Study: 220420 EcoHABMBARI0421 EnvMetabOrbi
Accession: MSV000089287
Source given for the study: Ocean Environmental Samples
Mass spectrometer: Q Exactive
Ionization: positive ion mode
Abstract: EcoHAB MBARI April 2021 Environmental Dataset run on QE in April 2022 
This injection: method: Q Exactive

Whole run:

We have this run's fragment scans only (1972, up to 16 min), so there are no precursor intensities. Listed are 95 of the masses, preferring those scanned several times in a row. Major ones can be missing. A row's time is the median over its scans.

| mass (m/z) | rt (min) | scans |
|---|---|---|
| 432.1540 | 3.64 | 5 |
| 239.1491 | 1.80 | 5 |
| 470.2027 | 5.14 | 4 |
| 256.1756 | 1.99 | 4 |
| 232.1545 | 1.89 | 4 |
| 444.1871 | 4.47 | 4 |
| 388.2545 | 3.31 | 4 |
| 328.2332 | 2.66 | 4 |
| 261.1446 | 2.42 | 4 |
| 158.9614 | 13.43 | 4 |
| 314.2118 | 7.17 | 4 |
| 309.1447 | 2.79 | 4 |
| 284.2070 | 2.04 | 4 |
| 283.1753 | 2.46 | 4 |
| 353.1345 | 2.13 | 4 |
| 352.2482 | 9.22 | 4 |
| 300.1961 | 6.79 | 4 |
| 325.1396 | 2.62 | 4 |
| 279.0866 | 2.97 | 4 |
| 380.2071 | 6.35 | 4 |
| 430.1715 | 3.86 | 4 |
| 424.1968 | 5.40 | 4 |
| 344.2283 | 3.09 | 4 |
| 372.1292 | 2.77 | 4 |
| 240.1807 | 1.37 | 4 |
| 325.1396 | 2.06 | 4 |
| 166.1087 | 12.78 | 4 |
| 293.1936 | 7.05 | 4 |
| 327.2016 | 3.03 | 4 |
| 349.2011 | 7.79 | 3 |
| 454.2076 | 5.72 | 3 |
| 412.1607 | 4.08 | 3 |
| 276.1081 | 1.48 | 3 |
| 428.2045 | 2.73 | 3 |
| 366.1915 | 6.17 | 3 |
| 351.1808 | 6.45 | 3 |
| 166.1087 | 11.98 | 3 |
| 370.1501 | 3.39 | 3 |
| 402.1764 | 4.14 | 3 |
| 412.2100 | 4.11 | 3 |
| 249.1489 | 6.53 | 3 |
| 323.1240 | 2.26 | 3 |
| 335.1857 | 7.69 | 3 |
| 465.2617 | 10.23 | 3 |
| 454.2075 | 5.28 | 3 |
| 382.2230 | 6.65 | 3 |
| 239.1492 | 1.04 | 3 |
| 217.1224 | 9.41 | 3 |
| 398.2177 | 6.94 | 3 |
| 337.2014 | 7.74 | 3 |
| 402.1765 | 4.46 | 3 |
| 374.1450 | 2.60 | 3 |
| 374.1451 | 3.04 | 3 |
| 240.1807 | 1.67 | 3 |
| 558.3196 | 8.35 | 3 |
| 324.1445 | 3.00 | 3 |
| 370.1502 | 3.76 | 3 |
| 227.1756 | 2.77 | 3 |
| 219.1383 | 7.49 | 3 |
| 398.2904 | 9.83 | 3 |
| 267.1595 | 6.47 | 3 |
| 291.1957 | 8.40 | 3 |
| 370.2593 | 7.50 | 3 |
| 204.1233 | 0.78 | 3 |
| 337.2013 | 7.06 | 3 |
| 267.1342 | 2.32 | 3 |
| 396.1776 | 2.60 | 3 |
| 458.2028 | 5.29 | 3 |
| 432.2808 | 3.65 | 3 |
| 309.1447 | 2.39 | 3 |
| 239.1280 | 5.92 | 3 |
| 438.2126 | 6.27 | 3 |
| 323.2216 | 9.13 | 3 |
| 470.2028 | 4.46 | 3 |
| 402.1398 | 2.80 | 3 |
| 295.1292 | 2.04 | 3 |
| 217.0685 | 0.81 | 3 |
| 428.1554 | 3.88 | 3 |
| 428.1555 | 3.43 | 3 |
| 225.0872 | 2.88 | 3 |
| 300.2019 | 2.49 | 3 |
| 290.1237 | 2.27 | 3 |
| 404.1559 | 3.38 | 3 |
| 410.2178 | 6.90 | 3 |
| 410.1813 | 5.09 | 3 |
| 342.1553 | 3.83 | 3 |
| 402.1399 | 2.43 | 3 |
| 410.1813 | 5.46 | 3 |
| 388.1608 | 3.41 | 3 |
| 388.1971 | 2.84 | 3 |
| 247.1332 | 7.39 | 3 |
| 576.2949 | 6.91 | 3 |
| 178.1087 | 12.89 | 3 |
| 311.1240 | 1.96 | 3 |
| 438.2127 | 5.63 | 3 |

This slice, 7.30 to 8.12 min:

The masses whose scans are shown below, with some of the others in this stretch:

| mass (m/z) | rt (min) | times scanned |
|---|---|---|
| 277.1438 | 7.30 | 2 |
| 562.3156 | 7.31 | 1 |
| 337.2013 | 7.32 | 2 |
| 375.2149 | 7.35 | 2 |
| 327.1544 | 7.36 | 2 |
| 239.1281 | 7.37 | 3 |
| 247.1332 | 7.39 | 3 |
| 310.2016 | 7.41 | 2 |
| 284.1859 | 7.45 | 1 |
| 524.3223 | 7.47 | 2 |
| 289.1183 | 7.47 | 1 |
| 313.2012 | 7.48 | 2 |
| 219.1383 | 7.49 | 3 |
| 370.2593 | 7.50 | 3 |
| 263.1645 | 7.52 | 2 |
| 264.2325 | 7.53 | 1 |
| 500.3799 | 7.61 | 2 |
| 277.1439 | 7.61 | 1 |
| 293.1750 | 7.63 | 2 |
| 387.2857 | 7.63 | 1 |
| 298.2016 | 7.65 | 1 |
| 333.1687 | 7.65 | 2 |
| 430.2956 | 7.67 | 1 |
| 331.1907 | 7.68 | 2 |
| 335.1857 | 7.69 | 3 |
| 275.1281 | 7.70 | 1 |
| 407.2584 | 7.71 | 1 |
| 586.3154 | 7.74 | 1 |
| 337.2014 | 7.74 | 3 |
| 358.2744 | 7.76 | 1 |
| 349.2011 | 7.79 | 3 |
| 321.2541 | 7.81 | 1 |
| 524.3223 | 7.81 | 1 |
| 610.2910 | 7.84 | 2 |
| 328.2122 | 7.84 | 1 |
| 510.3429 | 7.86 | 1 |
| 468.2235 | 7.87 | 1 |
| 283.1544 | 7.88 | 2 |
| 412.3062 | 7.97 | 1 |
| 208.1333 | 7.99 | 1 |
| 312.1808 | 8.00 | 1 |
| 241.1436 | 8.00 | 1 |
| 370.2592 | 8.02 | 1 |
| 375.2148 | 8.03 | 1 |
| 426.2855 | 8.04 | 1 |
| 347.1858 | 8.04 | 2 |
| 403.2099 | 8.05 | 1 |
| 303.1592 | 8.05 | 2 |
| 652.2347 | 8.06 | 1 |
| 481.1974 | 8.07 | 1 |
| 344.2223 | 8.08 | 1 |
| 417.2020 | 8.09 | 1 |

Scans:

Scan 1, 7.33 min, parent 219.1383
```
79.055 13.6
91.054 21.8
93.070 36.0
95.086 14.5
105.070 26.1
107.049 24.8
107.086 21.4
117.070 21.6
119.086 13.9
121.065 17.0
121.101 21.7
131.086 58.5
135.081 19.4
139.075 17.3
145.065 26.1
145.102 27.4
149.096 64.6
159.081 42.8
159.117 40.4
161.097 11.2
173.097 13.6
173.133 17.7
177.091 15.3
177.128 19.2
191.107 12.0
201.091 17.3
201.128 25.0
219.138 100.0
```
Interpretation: The ion is C14H19O2+.
Peak assignments: 219.138 C14H19O2+ (precursor); 201.128 C14H17O+ (loss of H2O); 191.107 C12H15O2+ (loss of C2H4); 177.128 C12H17O+ (loss of C2H2O); 177.091 C11H13O2+ (loss of C3H6); 173.133 C13H17+ (loss of CH2O2); 173.097 C12H13O+ (loss of C2H6O); 161.097 C11H13O+ (loss of C3H6O); 159.117 C12H15+ (loss of C2H4O2); 159.081 C11H11O+ (loss of C3H8O); 149.096 C10H13O+ (loss of C4H6O); 145.102 C11H13+ (loss of C3H6O2); 145.065 C10H9O+ (loss of C4H10O); 139.075 C8H11O2+ (loss of C6H8); 135.081 C9H11O+ (loss of C5H8O); 131.086 C10H11+ (loss of C4H8O2); 121.101 C9H13+ (loss of C5H6O2); 121.065 C8H9O+ (loss of C6H10O); 119.086 C9H11+ (loss of C5H8O2); 117.070 C9H9+ (loss of C5H10O2); 107.086 C8H11+ (loss of C6H8O2); 107.049 C7H7O+ (loss of C7H12O); 105.070 C8H9+ (loss of C6H10O2); 95.086 C7H11+ (loss of C7H8O2); 93.070 C7H9+ (loss of C7H10O2); 91.054 C7H7+ (loss of C7H12O2); 79.055 C6H7+ (loss of C8H12O2)

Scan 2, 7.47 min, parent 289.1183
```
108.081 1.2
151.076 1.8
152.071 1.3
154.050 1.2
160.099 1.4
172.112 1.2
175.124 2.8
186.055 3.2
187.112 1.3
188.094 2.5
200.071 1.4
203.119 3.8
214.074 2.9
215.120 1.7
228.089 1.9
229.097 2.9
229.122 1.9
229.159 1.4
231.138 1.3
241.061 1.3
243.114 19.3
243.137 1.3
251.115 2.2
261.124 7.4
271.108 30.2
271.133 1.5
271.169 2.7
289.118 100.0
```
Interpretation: Likely formula C15H16N2O4 ([M+H]+, ion C15H17N2O4+).
Peak assignments: 289.118 C15H17N2O4+ (precursor); 271.108 C15H15N2O3+ (loss of H2O); 261.124 C14H17N2O3+ (loss of CO); 243.114 C14H15N2O2+ (loss of CH2O2); 241.061 C13H9N2O3+; 229.097 C13H13N2O2+ (loss of C2H4O2); 203.119 C12H15N2O+ (loss of C3H2O3); 200.071 C12H10NO2+ (loss of C3H7NO2); 187.112 C13H15O+ (loss of C2H2N2O3); 186.055 C11H8NO2+ (loss of C4H9NO2); 175.124 C11H15N2+ (loss of C4H2O4); 154.050 C7H8NO3+ (loss of C8H9NO); 152.071 C8H10NO2+ (loss of C7H7NO2); 151.076 C9H11O2+ (loss of C6H6N2O2)

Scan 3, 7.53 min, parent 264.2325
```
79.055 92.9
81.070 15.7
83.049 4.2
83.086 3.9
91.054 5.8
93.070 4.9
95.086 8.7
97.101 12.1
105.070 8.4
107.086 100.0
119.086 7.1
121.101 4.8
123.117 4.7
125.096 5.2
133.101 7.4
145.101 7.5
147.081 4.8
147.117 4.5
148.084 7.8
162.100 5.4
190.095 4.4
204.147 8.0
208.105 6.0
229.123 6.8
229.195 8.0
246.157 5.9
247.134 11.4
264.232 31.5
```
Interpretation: The ion is C17H30NO+.
Peak assignments: 264.232 C17H30NO+ (precursor); 229.195 C17H25+ (loss of H2O + NH3); 147.117 C11H15+ (loss of C6H15NO); 145.101 C11H13+; 133.101 C10H13+ (loss of C7H17NO); 125.096 C8H13O+ (loss of C9H17N); 123.117 C9H15+ (loss of C8H15NO); 121.101 C9H13+ (loss of C8H17NO); 119.086 C9H11+ (loss of C8H19NO); 107.086 C8H11+ (loss of C9H19NO); 105.070 C8H9+ (loss of C9H21NO); 97.101 C7H13+ (loss of C10H17NO); 95.086 C7H11+ (loss of C10H19NO); 93.070 C7H9+ (loss of C10H21NO); 91.054 C7H7+ (loss of C10H23NO); 83.049 C5H7O+ (loss of C12H23N); 81.070 C6H9+ (loss of C11H21NO); 79.055 C6H7+ (loss of C11H23NO)

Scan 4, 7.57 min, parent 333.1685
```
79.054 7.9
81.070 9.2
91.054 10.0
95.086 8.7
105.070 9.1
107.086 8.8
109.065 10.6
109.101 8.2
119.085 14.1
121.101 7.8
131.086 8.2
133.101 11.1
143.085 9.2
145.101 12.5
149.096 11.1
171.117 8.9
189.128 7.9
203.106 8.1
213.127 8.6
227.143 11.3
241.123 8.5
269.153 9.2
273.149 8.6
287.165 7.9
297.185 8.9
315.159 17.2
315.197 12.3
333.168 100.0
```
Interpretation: The ion is C19H25O5+.
Peak assignments: 333.168 C19H25O5+ (precursor); 315.159 C19H23O4+ (loss of H2O); 287.165 C18H23O3+ (loss of CH2O2); 273.149 C17H21O3+ (loss of C2H4O2); 269.153 C18H21O2+ (loss of CH2O2 + H2O); 241.123 C16H17O2+ (loss of C3H8O3); 227.143 C16H19O+ (loss of C3H6O4); 213.127 C15H17O+ (loss of C4H8O4); 203.106 C13H15O2+ (loss of C6H10O3); 189.128 C13H17O+ (loss of C6H8O4); 171.117 C13H15+ (loss of C6H10O5); 149.096 C10H13O+ (loss of C9H12O4); 145.101 C11H13+ (loss of C8H12O5); 143.085 C11H11+ (loss of C8H14O5); 133.101 C10H13+; 131.086 C10H11+; 121.101 C9H13+; 119.085 C9H11+; 109.101 C8H13+; 109.065 C7H9O+; 107.086 C8H11+; 105.070 C8H9+; 95.086 C7H11+; 91.054 C7H7+; 81.070 C6H9+; 79.054 C6H7+

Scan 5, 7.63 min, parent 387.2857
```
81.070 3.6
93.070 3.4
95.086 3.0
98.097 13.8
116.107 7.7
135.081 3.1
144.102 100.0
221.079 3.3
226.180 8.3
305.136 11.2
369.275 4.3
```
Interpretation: Best ion formula, uncertain: C20H39N2O5+.
Peak assignments: 369.275 C20H37N2O4+ (loss of H2O); 226.180 C13H24NO2+ (loss of C7H15NO3); 144.102 C7H14NO2+; 116.107 C6H14NO+; 98.097 C6H12N+

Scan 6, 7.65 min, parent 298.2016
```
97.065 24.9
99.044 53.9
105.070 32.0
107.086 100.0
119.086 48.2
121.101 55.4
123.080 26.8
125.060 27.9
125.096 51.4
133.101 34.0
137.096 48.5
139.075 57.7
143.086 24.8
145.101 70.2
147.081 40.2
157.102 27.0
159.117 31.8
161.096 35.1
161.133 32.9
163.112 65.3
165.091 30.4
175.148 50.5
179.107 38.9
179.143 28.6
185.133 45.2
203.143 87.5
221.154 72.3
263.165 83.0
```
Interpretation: The ion is C16H28NO4+.
Peak assignments: 263.165 C16H23O3+ (loss of H2O + NH3); 221.154 C14H21O2+ (loss of C2H7NO2); 203.143 C14H19O+; 185.133 C14H17+; 179.143 C12H19O+ (loss of C4H9NO3); 179.107 C11H15O2+ (loss of C5H13NO2); 175.148 C13H19+ (loss of C3H9NO4); 165.091 C10H13O2+ (loss of C6H15NO2); 163.112 C11H15O+ (loss of C5H13NO3); 161.133 C12H17+ (loss of C4H11NO4); 161.096 C11H13O+; 159.117 C12H15+; 157.102 C12H13+; 147.081 C10H11O+; 145.101 C11H13+; 143.086 C11H11+; 139.075 C8H11O2+ (loss of C8H17NO2); 137.096 C9H13O+ (loss of C7H15NO3); 133.101 C10H13+ (loss of C6H15NO4); 125.096 C8H13O+ (loss of C8H15NO3); 125.060 C7H9O2+ (loss of C9H19NO2); 123.080 C8H11O+ (loss of C8H17NO3); 121.101 C9H13+ (loss of C7H15NO4); 119.086 C9H11+ (loss of C7H17NO4); 107.086 C8H11+ (loss of C8H17NO4); 105.070 C8H9+ (loss of C8H19NO4); 99.044 C5H7O2+ (loss of C11H21NO2); 97.065 C6H9O+

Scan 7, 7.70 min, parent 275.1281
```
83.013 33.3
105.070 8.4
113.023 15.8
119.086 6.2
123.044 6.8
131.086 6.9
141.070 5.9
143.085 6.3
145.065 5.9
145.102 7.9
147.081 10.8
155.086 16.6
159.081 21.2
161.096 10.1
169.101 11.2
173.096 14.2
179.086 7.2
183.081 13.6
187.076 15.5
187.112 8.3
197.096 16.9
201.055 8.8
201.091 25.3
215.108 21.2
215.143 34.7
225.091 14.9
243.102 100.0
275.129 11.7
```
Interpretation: The ion is C16H19O4+.
Peak assignments: 275.129 C16H19O4+ (precursor); 243.102 C15H15O3+ (loss of CH4O); 225.091 C15H13O2+; 215.108 C14H15O2+ (loss of C2H4O2); 201.091 C13H13O2+ (loss of C3H6O2); 201.055 C12H9O3+ (loss of C4H10O); 197.096 C14H13O+ (loss of C2H6O3); 187.112 C13H15O+ (loss of C3H4O3); 187.076 C12H11O2+ (loss of C4H8O2); 183.081 C13H11O+ (loss of C3H8O3); 179.086 C14H11+; 173.096 C12H13O+ (loss of C4H6O3); 169.101 C13H13+ (loss of C3H6O4); 161.096 C11H13O+ (loss of C5H6O3); 159.081 C11H11O+ (loss of C5H8O3); 155.086 C12H11+ (loss of C4H8O4); 147.081 C10H11O+ (loss of C6H8O3); 145.102 C11H13+ (loss of C5H6O4); 145.065 C10H9O+ (loss of C6H10O3); 143.085 C11H11+ (loss of C5H8O4); 141.070 C11H9+ (loss of C5H10O4); 131.086 C10H11+ (loss of C6H8O4); 123.044 C7H7O2+ (loss of C9H12O2); 119.086 C9H11+ (loss of C7H8O4); 113.023 C5H5O3+ (loss of C11H14O); 105.070 C8H9+ (loss of C8H10O4); 83.013 C4H3O2+ (loss of C12H16O2)

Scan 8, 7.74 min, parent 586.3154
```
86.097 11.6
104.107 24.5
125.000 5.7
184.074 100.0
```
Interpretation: Ranked ion formulas (unconfirmed): C29H49NO9P+, score 0.25. By mass alone: 104.107 C5H14NO+, 86.097 C5H12N+.

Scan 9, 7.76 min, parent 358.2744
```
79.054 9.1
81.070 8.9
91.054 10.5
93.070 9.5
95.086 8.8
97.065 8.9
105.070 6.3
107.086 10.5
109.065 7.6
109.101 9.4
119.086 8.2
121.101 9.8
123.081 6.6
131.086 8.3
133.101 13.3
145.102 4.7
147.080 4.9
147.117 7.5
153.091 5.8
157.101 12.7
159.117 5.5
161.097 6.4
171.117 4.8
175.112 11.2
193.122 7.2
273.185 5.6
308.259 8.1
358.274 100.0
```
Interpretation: The ion is C23H36NO2+.
Peak assignments: 358.274 C23H36NO2+ (precursor); 308.259 C19H34NO2+ (loss of C4H2); 273.185 C18H25O2+ (loss of C5H11N); 193.122 C12H17O2+ (loss of C11H19N); 175.112 C12H15O+ (loss of C11H21NO); 171.117 C13H15+ (loss of C10H21NO2); 161.097 C11H13O+ (loss of C12H23NO); 159.117 C12H15+ (loss of C11H21NO2); 157.101 C12H13+; 153.091 C9H13O2+; 147.117 C11H15+; 147.080 C10H11O+; 145.102 C11H13+; 133.101 C10H13+; 131.086 C10H11+; 123.081 C8H11O+; 121.101 C9H13+; 119.086 C9H11+; 109.101 C8H13+; 109.065 C7H9O+; 107.086 C8H11+; 105.070 C8H9+; 97.065 C6H9O+; 95.086 C7H11+; 93.070 C7H9+; 91.054 C7H7+; 81.070 C6H9+; 79.054 C6H7+

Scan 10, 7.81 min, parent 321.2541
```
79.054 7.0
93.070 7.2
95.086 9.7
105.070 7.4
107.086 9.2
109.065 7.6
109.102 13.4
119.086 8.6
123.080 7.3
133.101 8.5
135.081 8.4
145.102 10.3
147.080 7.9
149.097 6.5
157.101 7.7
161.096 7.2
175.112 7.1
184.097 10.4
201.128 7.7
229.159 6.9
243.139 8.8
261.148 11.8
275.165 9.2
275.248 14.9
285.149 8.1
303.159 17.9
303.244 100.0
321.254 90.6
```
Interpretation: The ion is C19H33N2O2+.
Peak assignments: 321.254 C19H33N2O2+ (precursor); 303.244 C19H31N2O+ (loss of H2O); 275.248 C18H31N2+ (loss of CH2O2); 229.159 C16H21O+; 175.112 C12H15O+ (loss of C7H18N2O); 161.096 C11H13O+ (loss of C8H20N2O); 157.101 C12H13+; 149.097 C10H13O+ (loss of C9H20N2O); 147.080 C10H11O+ (loss of C9H22N2O); 145.102 C11H13+ (loss of C8H20N2O2); 135.081 C9H11O+ (loss of C10H22N2O); 133.101 C10H13+ (loss of C9H20N2O2); 123.080 C8H11O+ (loss of C11H22N2O); 119.086 C9H11+; 109.102 C8H13+; 109.065 C7H9O+; 107.086 C8H11+; 105.070 C8H9+; 95.086 C7H11+; 93.070 C7H9+; 79.054 C6H7+

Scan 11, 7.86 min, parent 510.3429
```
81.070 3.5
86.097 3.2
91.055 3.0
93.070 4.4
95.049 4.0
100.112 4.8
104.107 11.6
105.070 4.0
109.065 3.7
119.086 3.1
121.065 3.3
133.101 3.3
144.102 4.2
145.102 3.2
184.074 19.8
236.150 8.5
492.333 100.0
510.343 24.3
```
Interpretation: Likely formula C28H47NO7 ([M+H]+, ion C28H48NO7+).
Peak assignments: 510.343 C28H48NO7+ (precursor); 492.333 C28H46NO6+ (loss of H2O); 236.150 C10H22NO5+; 144.102 C7H14NO2+; 105.070 C8H9+; 104.107 C5H14NO+; 100.112 C6H14N+; 95.049 C6H7O+; 93.070 C7H9+

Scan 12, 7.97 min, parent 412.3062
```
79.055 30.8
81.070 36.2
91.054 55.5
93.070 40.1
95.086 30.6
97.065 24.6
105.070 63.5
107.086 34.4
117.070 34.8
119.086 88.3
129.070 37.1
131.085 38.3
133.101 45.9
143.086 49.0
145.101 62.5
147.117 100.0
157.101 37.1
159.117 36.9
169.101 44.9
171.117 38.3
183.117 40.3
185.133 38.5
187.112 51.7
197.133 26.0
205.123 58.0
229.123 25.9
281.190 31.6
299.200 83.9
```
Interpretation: Likely formula C23H38O5 ([M+NH4]+, ion C23H42NO5+).
Peak assignments: 299.200 C20H27O2+; 281.190 C20H25O+; 205.123 C13H17O2+; 197.133 C15H17+; 187.112 C13H15O+; 185.133 C14H17+; 183.117 C14H15+; 171.117 C13H15+; 169.101 C13H13+; 159.117 C12H15+; 157.101 C12H13+; 147.117 C11H15+; 145.101 C11H13+; 143.086 C11H11+; 133.101 C10H13+; 131.085 C10H11+; 129.070 C10H9+; 119.086 C9H11+; 117.070 C9H9+; 107.086 C8H11+; 105.070 C8H9+; 97.065 C6H9O+; 95.086 C7H11+; 93.070 C7H9+; 91.054 C7H7+; 81.070 C6H9+; 79.055 C6H7+

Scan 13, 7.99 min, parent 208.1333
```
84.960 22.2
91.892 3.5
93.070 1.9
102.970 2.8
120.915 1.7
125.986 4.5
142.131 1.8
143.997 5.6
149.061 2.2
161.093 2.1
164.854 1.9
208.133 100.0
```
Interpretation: Best ion formula, uncertain: C12H18NO2+. The call may need more than this one scan.

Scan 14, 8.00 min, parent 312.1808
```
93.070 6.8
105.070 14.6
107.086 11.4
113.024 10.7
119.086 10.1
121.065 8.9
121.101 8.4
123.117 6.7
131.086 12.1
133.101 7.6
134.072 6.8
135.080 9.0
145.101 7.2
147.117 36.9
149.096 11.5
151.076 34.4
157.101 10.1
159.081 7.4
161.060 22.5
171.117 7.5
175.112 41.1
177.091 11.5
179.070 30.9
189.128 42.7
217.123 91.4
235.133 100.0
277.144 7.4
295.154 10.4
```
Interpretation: The ion is C16H26NO5+.
Peak assignments: 295.154 C16H23O5+ (loss of NH3); 277.144 C16H21O4+ (loss of H2O + NH3); 235.133 C14H19O3+ (loss of C2H7NO2); 217.123 C14H17O2+; 189.128 C13H17O+ (loss of C3H9NO4); 179.070 C10H11O3+ (loss of C6H15NO2); 177.091 C11H13O2+ (loss of C5H13NO3); 175.112 C12H15O+ (loss of C4H11NO4); 171.117 C13H15+; 161.060 C10H9O2+; 159.081 C11H11O+; 157.101 C12H13+; 151.076 C9H11O2+ (loss of C7H15NO3); 149.096 C10H13O+ (loss of C6H13NO4); 147.117 C11H15+ (loss of C5H11NO5); 145.101 C11H13+ (loss of C5H13NO5); 135.080 C9H11O+ (loss of C7H15NO4); 133.101 C10H13+ (loss of C6H13NO5); 131.086 C10H11+ (loss of C6H15NO5); 123.117 C9H15+ (loss of C7H11NO5); 121.101 C9H13+ (loss of C7H13NO5); 121.065 C8H9O+ (loss of C8H17NO4); 119.086 C9H11+ (loss of C7H15NO5); 113.024 C5H5O3+ (loss of C11H21NO2); 107.086 C8H11+; 105.070 C8H9+; 93.070 C7H9+

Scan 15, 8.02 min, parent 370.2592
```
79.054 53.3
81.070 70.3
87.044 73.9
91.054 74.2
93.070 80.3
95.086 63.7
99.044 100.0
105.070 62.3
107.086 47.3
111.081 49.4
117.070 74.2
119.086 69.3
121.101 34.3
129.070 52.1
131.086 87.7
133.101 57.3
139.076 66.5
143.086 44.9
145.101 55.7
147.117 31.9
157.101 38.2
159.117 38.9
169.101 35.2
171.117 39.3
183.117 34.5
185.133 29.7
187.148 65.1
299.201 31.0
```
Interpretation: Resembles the [M+NH4]+ spectrum of cholic acid (CC(CCC(=O)O)C1CCC2C3C(O)CC4CC(O)CCC4(C)C3CC(O)C12C, m/z 426.3214); the precursor differs by -C4H8. That gives C20H32O5 ([M+NH4]+). The scaffold is a hypothesis.
Peak assignments: 299.201 C20H27O2+; 187.148 C14H19+; 185.133 C14H17+; 183.117 C14H15+; 171.117 C13H15+; 169.101 C13H13+; 159.117 C12H15+; 157.101 C12H13+; 147.117 C11H15+; 145.101 C11H13+; 143.086 C11H11+; 133.101 C10H13+; 131.086 C10H11+; 129.070 C10H9+; 121.101 C9H13+; 119.086 C9H11+; 117.070 C9H9+; 107.086 C8H11+; 105.070 C8H9+; 99.044 C5H7O2+; 95.086 C7H11+; 93.070 C7H9+; 91.054 C7H7+; 81.070 C6H9+; 79.054 C6H7+

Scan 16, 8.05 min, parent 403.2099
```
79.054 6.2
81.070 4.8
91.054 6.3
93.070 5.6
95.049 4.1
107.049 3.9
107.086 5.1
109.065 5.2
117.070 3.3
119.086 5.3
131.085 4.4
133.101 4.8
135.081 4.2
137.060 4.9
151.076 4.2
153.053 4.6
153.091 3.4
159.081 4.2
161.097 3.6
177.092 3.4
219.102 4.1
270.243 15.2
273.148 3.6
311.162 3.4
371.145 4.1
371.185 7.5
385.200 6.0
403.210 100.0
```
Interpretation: Best ion formula, uncertain: C21H32NaO6+. Another ion of the same compound would help confirm this.
Peak assignments: 403.210 C21H32NaO6+ (precursor); 311.162 C18H24NaO3+ (loss of C3H8O3); 219.102 C13H15O3+ (loss of C8H17NaO3); 177.092 C11H13O2+; 161.097 C11H13O+; 159.081 C11H11O+; 153.091 C9H13O2+; 151.076 C9H11O2+; 137.060 C8H9O2+; 135.081 C9H11O+; 133.101 C10H13+; 131.085 C10H11+; 119.086 C9H11+; 117.070 C9H9+; 109.065 C7H9O+; 107.086 C8H11+; 107.049 C7H7O+; 95.049 C6H7O+; 93.070 C7H9+; 91.054 C7H7+; 81.070 C6H9+; 79.054 C6H7+

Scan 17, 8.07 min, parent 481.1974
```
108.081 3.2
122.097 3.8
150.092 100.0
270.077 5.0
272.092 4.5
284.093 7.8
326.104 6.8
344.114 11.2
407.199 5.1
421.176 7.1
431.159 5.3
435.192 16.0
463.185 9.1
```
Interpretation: Likely formula C26H28N2O7 ([M+H]+, ion C26H29N2O7+).
Peak assignments: 435.192 C25H27N2O5+ (loss of CH2O2); 421.176 C24H25N2O5+ (loss of C2H4O2); 344.114 C18H18NO6+ (loss of C8H11NO); 326.104 C18H16NO5+ (loss of C8H13NO2); 284.093 C16H14NO4+ (loss of C10H15NO3); 272.092 C15H14NO4+; 270.077 C15H12NO4+; 150.092 C9H12NO+

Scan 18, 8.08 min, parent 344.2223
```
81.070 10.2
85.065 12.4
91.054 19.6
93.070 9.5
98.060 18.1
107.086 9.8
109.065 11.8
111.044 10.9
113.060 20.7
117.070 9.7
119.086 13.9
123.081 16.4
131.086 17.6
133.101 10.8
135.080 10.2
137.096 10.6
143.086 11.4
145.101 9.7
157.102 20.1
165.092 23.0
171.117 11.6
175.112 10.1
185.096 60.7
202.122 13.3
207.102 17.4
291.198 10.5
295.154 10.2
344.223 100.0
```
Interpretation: The ion is C21H30NO3+.
Peak assignments: 344.223 C21H30NO3+ (precursor); 291.198 C21H25N+•; 207.102 C12H15O3+ (loss of C9H15N); 202.122 C13H16NO+ (loss of C8H14O2); 185.096 C13H13O+ (loss of C8H17NO2); 175.112 C12H15O+ (loss of C9H15NO2); 171.117 C13H15+ (loss of C8H15NO3); 165.092 C10H13O2+ (loss of C11H17NO); 157.102 C12H13+ (loss of C9H17NO3); 145.101 C11H13+ (loss of C10H17NO3); 143.086 C11H11+; 137.096 C9H13O+; 135.080 C9H11O+; 133.101 C10H13+; 131.086 C10H11+; 123.081 C8H11O+; 119.086 C9H11+; 117.070 C9H9+; 113.060 C6H9O2+; 111.044 C6H7O2+; 109.065 C7H9O+; 107.086 C8H11+; 98.060 C5H8NO+; 93.070 C7H9+; 91.054 C7H7+; 85.065 C5H9O+; 81.070 C6H9+

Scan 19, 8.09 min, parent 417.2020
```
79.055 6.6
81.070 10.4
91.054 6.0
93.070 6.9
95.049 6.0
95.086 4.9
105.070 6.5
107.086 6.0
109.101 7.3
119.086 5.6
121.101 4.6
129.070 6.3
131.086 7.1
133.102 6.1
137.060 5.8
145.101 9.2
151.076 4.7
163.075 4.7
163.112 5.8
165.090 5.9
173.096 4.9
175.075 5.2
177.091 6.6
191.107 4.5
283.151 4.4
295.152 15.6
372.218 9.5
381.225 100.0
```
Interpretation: Precursor loses HCl to 381.225. By mass alone: 163.112 C11H15O+, 145.101 C11H13+, 137.060 C8H9O2+, 133.102 C10H13+, 131.086 C10H11+, 129.070 C10H9+, 119.086 C9H11+, 109.101 C8H13+, 107.086 C8H11+, 105.070 C8H9+, 95.049 C6H7O+, 93.070 C7H9+, 91.054 C7H7+, 81.070 C6H9+, 79.055 C6H7+.

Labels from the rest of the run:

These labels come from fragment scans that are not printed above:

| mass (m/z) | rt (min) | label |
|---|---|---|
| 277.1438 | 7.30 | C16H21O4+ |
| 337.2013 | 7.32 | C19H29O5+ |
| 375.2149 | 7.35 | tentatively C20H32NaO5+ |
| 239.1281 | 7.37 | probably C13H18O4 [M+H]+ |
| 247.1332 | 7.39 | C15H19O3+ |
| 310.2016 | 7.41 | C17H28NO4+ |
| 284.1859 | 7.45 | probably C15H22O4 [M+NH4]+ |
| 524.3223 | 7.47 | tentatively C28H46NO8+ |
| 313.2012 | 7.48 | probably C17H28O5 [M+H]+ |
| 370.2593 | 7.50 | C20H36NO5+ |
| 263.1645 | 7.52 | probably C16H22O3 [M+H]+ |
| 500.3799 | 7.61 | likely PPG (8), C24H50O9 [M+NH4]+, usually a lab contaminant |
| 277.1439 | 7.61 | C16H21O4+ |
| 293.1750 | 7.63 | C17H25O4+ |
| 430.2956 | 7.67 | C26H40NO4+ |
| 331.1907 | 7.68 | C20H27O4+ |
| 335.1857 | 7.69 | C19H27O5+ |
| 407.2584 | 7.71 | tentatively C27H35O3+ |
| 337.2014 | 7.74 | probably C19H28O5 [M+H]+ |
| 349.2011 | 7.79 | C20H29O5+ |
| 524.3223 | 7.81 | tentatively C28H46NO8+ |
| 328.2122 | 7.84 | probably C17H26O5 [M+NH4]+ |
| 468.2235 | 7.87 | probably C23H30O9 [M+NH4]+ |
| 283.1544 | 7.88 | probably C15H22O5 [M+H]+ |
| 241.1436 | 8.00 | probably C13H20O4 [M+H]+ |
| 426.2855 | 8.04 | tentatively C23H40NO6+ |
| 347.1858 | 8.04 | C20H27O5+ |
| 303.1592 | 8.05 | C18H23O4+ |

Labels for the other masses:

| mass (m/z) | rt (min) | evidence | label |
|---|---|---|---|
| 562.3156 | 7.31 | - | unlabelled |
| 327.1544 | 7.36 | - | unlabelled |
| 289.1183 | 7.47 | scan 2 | probably C15H16N2O4 [M+H]+ |
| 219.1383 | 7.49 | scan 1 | C14H19O2+ |
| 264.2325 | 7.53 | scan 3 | C17H30NO+ |
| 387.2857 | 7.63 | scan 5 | tentatively C20H39N2O5+ |
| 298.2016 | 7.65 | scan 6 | C16H28NO4+ |
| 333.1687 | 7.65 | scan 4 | C19H25O5+ |
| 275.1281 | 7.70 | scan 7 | C16H19O4+ |
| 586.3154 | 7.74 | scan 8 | unlabelled |
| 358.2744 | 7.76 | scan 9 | C23H36NO2+ |
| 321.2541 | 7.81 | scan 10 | C19H33N2O2+ |
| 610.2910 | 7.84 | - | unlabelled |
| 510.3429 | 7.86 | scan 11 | probably C28H47NO7 [M+H]+ |
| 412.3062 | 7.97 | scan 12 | probably C23H38O5 [M+NH4]+ |
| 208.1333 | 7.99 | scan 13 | tentatively C12H18NO2+ |
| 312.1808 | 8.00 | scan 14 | C16H26NO5+ |
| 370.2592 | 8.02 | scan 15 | probably C20H32O5 [M+NH4]+ |
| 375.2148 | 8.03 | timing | probably [M+Na]+ of the molecule that gives 370.2592 (C20H32O5) |
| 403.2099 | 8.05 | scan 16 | tentatively C21H32NaO6+ |
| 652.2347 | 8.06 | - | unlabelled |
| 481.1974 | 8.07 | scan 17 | probably C26H28N2O7 [M+H]+ |
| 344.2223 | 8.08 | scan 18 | C21H30NO3+ |
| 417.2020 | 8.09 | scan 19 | unlabelled |

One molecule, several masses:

- At 8.02 min, 2 masses probably come from one molecule, C20H32O5: 370.2592 [M+NH4]+ and 375.2148 [M+Na]+.